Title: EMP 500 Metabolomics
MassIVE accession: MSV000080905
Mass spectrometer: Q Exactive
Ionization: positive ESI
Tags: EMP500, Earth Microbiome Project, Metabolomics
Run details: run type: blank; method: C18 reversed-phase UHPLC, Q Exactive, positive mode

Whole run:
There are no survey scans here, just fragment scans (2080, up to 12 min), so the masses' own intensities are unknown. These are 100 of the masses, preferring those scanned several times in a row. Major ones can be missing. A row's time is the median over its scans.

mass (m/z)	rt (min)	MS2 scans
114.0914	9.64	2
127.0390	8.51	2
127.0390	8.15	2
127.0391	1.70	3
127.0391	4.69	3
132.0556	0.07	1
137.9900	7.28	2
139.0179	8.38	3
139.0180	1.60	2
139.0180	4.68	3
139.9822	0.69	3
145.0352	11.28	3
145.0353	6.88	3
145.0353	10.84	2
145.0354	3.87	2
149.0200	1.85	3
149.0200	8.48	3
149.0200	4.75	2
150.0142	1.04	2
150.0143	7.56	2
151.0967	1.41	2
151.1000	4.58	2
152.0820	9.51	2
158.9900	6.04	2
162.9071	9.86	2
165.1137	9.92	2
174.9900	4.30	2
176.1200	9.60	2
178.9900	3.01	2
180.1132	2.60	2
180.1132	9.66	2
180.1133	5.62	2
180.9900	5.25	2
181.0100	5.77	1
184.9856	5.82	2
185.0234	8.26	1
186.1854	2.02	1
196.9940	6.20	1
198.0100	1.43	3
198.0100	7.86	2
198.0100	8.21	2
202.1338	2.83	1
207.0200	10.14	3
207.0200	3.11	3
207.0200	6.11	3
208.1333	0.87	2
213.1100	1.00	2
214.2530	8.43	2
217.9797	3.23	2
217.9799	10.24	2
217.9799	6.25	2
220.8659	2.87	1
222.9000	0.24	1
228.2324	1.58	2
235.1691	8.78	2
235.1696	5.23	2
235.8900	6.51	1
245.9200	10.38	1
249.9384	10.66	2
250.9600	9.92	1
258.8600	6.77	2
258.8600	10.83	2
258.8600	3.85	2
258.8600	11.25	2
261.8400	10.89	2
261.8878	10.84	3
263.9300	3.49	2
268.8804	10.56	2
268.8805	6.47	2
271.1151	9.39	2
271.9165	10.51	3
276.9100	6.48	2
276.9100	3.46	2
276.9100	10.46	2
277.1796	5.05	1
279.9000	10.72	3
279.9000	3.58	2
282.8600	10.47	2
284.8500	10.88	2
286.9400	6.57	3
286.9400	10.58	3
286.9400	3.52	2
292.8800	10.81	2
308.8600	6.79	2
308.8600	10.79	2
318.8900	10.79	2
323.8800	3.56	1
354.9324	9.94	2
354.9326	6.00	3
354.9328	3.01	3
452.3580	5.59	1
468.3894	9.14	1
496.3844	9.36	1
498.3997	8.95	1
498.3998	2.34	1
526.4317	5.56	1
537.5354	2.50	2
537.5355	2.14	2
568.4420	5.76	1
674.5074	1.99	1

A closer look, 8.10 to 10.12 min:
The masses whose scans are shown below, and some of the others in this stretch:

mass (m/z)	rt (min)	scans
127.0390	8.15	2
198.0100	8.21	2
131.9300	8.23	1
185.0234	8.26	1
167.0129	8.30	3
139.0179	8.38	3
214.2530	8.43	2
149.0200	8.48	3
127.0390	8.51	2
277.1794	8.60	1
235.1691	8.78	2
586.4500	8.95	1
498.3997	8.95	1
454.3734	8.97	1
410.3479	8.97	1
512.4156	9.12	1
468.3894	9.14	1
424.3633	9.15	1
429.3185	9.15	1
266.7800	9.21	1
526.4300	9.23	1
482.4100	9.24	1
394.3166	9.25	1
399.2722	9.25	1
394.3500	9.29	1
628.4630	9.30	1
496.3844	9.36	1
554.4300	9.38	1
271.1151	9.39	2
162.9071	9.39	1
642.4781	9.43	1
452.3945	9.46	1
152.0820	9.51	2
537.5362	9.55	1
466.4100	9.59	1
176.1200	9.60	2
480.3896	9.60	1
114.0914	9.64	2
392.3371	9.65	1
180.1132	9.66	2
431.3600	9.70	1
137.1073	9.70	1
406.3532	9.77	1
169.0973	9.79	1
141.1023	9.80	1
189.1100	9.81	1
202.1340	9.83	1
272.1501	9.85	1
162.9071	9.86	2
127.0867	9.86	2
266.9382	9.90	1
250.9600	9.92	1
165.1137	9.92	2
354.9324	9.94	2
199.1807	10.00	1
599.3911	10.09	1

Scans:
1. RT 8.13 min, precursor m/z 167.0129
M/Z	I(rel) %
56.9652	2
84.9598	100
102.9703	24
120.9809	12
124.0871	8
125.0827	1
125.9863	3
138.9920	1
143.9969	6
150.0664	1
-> Reads as inorganic or metal-containing ion. (p = 0.80)

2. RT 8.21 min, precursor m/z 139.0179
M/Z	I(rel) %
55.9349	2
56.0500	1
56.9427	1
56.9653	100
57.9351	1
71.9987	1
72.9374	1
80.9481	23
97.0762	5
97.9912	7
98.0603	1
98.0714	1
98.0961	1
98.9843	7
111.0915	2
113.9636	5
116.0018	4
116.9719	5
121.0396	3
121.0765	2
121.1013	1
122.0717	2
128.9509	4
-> Reads as inorganic or metal-containing ion. (p = 0.80)

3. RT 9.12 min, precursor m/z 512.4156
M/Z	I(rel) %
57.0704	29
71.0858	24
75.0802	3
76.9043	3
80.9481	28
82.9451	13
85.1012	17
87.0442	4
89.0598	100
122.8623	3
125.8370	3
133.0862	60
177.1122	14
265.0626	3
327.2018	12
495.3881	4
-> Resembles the [M+NH4]+ spectrum of Polidocanol (CCCCCCCCCCCCOCCOCCOCCOCCOCCOCCOCCOCCOCCO, m/z 600.4681); the precursor differs by -C4H8O2. So [M+NH4]+ of C26H54O8. The formula is firmer than the structure.
Peaks:
57.0704: C4H9+
71.0858: C5H11+
85.1012: C6H13+
87.0442: C4H7O2+
89.0598: C4H9O2+
133.0862: C6H13O3+
177.1122: C8H17O4+
327.2018: C14H31O8+
495.3881: C26H55O8+ loss of NH3

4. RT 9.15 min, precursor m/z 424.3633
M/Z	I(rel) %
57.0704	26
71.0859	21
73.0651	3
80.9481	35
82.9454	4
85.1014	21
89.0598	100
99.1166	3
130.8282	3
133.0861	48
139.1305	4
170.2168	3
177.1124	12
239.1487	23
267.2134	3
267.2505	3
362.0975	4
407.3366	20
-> Laureth-5, CCCCCCCCCCCCOCCOCCOCCOCCOCCO or a close isomer (C22H46O6, [M+NH4]+). (p = 0.91). Likely class: Organooxygen compounds.
Structure candidates for C22H46O6 [M+NH4]+, most likely first:
Laureth-5, CCCCCCCCCCCCOCCOCCOCCOCCOCCO: 0.34
CCCCCC(C)CCCCCOCCOCCOCCOCCOCCO: 0.07
CCCCCCCCC(C)CCOCCOCCOCCOCCOCCO: 0.06
CCCCCCC(C)CCCCOCCOCCOCCOCCOCCO: 0.03
not listed: 0.50
Peaks:
57.0704: C4H9+
71.0859: C5H11+
85.1014: C6H13+
239.1487: C10H23O6+
407.3366: C22H47O6+ loss of NH3

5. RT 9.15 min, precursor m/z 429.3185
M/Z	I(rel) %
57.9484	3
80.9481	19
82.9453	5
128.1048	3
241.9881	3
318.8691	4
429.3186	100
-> Appears at about the same time as scan 4, and the two masses fit one molecule, C22H46O6, as [M+NH4]+ there and [M+Na]+ here. So this ion is probably C22H46NaO6+.

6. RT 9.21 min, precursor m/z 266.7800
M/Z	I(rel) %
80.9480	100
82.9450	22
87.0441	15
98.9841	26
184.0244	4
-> Reads as inorganic or metal-containing ion. (p = 0.80)

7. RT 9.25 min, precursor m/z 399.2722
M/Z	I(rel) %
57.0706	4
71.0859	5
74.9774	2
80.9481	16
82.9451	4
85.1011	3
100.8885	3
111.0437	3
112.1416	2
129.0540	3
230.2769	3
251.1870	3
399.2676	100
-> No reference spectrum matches. No formula scored well.

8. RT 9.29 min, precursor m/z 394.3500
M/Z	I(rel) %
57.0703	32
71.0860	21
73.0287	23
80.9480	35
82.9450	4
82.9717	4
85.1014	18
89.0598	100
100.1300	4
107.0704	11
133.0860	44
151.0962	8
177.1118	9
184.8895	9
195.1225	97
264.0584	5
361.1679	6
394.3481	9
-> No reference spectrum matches. No formula scored well.

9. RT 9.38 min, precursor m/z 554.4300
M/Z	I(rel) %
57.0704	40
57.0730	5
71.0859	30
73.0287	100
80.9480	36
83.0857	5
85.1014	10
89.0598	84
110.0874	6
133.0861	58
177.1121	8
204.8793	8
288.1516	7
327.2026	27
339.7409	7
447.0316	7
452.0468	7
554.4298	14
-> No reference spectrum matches. No formula scored well.

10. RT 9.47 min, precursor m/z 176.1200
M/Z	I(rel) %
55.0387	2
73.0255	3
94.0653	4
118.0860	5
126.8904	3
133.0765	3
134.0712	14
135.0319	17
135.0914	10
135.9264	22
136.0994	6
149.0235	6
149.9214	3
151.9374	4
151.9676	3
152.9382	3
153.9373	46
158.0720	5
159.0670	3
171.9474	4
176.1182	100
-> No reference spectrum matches. No formula scored well.

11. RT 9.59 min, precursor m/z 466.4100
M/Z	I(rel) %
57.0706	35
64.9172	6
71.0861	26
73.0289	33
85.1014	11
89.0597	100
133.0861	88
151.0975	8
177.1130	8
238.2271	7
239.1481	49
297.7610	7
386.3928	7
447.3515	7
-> Tentatively CCCCCCCCCCCCCCCOCCOCCOCCOCCOCCO or a related isomer (C25H52O6, [M+NH4]+). (p = 0.53). Likely class: Organooxygen compounds.
Peaks:
57.0706: C4H9+
71.0861: C5H11+
73.0289: C3H5O2+
85.1014: C6H13+
151.0975: C6H15O4+

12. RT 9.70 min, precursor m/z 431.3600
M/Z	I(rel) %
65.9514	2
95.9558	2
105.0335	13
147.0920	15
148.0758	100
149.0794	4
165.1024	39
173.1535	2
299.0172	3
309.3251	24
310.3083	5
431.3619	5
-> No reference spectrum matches. No formula scored well.

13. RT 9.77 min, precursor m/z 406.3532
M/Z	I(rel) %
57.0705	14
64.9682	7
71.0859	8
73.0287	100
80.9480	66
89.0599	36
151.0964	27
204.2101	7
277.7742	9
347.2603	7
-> Ion C22H48NO5+, likely [M+NH4]+ of C22H44O5; structure open. (p = 0.86).
Structure candidates for C22H44O5 [M+NH4]+, most likely first:
CCCCCCCCCCCCCCCOCCOCCOCCOC=O (in silico): 0.16
not listed: 0.84
Peaks:
57.0705: C4H9+
71.0859: C5H11+
73.0287: C3H5O2+
151.0964: C6H15O4+

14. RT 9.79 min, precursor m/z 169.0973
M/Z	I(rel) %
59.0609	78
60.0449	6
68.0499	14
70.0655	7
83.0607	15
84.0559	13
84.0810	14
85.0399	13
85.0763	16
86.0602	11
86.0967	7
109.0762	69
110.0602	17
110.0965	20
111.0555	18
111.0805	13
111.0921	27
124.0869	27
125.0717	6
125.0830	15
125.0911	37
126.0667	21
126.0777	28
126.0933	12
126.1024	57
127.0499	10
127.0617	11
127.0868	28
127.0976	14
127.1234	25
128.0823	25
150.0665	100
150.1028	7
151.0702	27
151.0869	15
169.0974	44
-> Best ion formula, uncertain: C8H13N2O2+.

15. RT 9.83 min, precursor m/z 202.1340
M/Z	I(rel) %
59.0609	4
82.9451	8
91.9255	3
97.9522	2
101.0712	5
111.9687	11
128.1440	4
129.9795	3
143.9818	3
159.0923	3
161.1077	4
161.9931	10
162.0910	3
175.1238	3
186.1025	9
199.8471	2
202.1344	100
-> Best ion formula, uncertain: C12H16N3+. This spectrum alone may not be enough to confirm it.

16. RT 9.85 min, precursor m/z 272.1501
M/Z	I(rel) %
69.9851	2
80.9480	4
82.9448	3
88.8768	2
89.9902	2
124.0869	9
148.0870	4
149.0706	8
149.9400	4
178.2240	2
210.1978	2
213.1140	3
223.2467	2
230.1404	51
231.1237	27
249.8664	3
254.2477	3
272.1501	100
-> Best ion formula, uncertain: C14H18N5O+. Another ion of the same compound would help confirm this. (p = 0.86).
Peaks:
124.0869: C6H10N3+
148.0870: C8H10N3+
149.0706: C8H9N2O+
213.1140: C12H13N4+ loss of C2H5NO
230.1404: C12H16N5+ loss of C2H2O
231.1237: C12H15N4O+ loss of C2H3N
272.1501: C14H18N5O+ (precursor)

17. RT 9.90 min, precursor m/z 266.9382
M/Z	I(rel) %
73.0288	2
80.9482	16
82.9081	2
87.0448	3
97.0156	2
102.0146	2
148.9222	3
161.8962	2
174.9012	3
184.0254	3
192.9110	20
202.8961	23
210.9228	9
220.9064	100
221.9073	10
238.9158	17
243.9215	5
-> Reads as inorganic or metal-containing ion. (p = 0.80)

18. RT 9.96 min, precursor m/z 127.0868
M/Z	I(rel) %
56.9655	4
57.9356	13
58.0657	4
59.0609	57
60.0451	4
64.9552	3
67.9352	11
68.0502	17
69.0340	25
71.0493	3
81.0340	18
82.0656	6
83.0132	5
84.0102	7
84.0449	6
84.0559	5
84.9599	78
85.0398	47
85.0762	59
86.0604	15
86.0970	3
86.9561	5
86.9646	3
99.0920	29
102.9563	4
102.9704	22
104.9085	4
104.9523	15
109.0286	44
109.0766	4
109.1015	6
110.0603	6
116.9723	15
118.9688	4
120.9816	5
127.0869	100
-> Ion C6H11N2O+, likely [M+H]+ of C6H10N2O; structure open. (p = 0.79).
Structure candidates for C6H10N2O [M+H]+, most likely first:
2,4-dimethyl-4,5-dihydro-1H-pyrimidin-6-one, CC1=NC(C)CC(=O)N1: 0.23
2,5-dimethyl-4,5-dihydro-1H-pyrimidin-6-one, CC1=NCC(C)C(=O)N1: 0.12
2-methyl-1,4,5,6-tetrahydro-1,3-diazepin-7-one, CC1=NCCCC(=O)N1: 0.04
not listed: 0.61
Peaks:
58.0657: C3H8N+ loss of C3H3NO
59.0609: C2H7N2+ loss of C4H4O
60.0451: C2H6NO+ loss of C4H5N
68.0502: C4H6N+ loss of C2H5NO
69.0340: C4H5O+ loss of C2H6N2
71.0493: C4H7O+ loss of C2H4N2
81.0340: C5H5O+ loss of CH6N2
82.0656: C5H8N+ loss of CH3NO
84.0449: C4H6NO+ loss of C2H5N
85.0398: C3H5N2O+ loss of C3H6
85.0762: C4H9N2+ loss of C2H2O
86.0604: C4H8NO+ loss of C2H3N
99.0920: C5H11N2+ loss of CO
109.0766: C6H9N2+ loss of H2O
110.0603: C6H8NO+ loss of NH3
127.0869: C6H11N2O+ (precursor)

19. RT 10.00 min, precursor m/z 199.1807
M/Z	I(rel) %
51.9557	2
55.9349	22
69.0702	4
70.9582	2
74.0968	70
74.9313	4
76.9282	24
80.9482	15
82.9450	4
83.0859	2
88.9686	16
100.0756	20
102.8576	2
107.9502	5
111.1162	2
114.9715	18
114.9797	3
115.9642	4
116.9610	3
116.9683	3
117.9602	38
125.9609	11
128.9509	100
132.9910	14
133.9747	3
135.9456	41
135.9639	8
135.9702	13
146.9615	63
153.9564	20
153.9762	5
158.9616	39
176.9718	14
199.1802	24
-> Best ion formula, uncertain: C11H23N2O+. Much of the strong signal is not assigned to this ion.

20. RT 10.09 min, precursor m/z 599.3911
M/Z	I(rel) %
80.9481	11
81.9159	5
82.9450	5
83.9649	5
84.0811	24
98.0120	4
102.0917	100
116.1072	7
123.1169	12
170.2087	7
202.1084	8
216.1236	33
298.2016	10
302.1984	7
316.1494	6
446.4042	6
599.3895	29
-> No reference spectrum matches. Formula candidates: C31H55N2O9+, score 0.35.

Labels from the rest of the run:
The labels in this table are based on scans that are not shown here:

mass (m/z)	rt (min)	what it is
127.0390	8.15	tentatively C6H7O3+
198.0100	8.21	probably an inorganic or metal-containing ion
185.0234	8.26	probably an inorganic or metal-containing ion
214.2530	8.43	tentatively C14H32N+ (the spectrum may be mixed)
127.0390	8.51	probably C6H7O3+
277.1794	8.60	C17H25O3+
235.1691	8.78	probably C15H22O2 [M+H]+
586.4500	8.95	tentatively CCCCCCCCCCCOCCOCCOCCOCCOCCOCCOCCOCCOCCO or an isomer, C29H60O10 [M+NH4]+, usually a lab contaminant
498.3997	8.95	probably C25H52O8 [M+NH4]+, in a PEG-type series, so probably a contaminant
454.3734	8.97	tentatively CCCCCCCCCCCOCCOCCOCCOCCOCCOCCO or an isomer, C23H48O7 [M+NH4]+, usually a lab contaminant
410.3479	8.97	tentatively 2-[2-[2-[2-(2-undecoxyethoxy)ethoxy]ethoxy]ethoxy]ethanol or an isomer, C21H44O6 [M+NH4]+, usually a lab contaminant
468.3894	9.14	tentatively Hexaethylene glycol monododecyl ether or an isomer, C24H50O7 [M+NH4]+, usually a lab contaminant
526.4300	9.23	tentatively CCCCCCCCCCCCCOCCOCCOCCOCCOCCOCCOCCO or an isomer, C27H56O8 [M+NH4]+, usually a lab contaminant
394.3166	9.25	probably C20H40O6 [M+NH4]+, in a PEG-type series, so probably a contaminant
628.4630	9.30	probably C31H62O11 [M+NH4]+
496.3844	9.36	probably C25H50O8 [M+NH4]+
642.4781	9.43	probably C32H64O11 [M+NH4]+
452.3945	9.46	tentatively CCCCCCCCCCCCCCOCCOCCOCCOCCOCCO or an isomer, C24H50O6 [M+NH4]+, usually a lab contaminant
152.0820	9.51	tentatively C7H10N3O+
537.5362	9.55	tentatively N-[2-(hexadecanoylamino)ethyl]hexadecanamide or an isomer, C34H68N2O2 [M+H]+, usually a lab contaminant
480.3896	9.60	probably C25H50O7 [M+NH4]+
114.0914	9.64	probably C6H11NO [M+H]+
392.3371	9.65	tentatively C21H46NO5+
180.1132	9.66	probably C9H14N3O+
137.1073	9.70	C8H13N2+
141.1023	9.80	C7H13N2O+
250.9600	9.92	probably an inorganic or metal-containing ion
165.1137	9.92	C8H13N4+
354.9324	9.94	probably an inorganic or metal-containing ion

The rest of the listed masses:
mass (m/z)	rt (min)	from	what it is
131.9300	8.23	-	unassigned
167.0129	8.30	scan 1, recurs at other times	probably an inorganic or metal-containing ion (perhaps background, or a peak's tail)
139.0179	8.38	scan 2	probably an inorganic or metal-containing ion
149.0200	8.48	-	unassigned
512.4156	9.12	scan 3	probably C26H54O8 [M+NH4]+
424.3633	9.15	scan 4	Laureth-5 or an isomer, C22H46O6 [M+NH4]+, usually a lab contaminant
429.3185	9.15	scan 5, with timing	probably [M+Na]+ of the molecule that gives 424.3633 (Laureth-5 or an isomer), usually a lab contaminant
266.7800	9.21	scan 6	probably an inorganic or metal-containing ion
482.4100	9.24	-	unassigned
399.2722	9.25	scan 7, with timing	probably [M+Na]+ of the molecule that gives 394.3166 (C20H40O6), in a PEG-type series, so probably a contaminant
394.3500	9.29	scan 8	unassigned
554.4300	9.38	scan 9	unassigned
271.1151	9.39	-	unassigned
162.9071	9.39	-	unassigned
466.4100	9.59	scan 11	tentatively CCCCCCCCCCCCCCCOCCOCCOCCOCCOCCO or an isomer, C25H52O6 [M+NH4]+, usually a lab contaminant
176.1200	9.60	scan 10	unassigned
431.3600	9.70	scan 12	unassigned
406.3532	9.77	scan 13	probably C22H44O5 [M+NH4]+
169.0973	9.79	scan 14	tentatively C8H13N2O2+
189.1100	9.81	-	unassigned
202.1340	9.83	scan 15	tentatively C12H16N3+
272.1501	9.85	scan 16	tentatively C14H18N5O+
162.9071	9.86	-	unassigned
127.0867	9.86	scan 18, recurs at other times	probably C6H10N2O [M+H]+ (perhaps background, or a peak's tail)
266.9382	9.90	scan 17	probably an inorganic or metal-containing ion
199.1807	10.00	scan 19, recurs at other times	tentatively C11H23N2O+ (the spectrum may be mixed) (perhaps background, or a peak's tail)
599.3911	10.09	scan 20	unassigned

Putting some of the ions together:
- At 9.15 min, 2 masses probably come from one molecule, Laureth-5 or an isomer (C22H46O6), usually a lab contaminant: 424.3633 [M+NH4]+ and 429.3185 [M+Na]+.
- At 9.25 min, 2 masses probably come from one molecule, C20H40O6, in a PEG-type series, so probably a contaminant: 394.3166 [M+NH4]+ and 399.2722 [M+Na]+.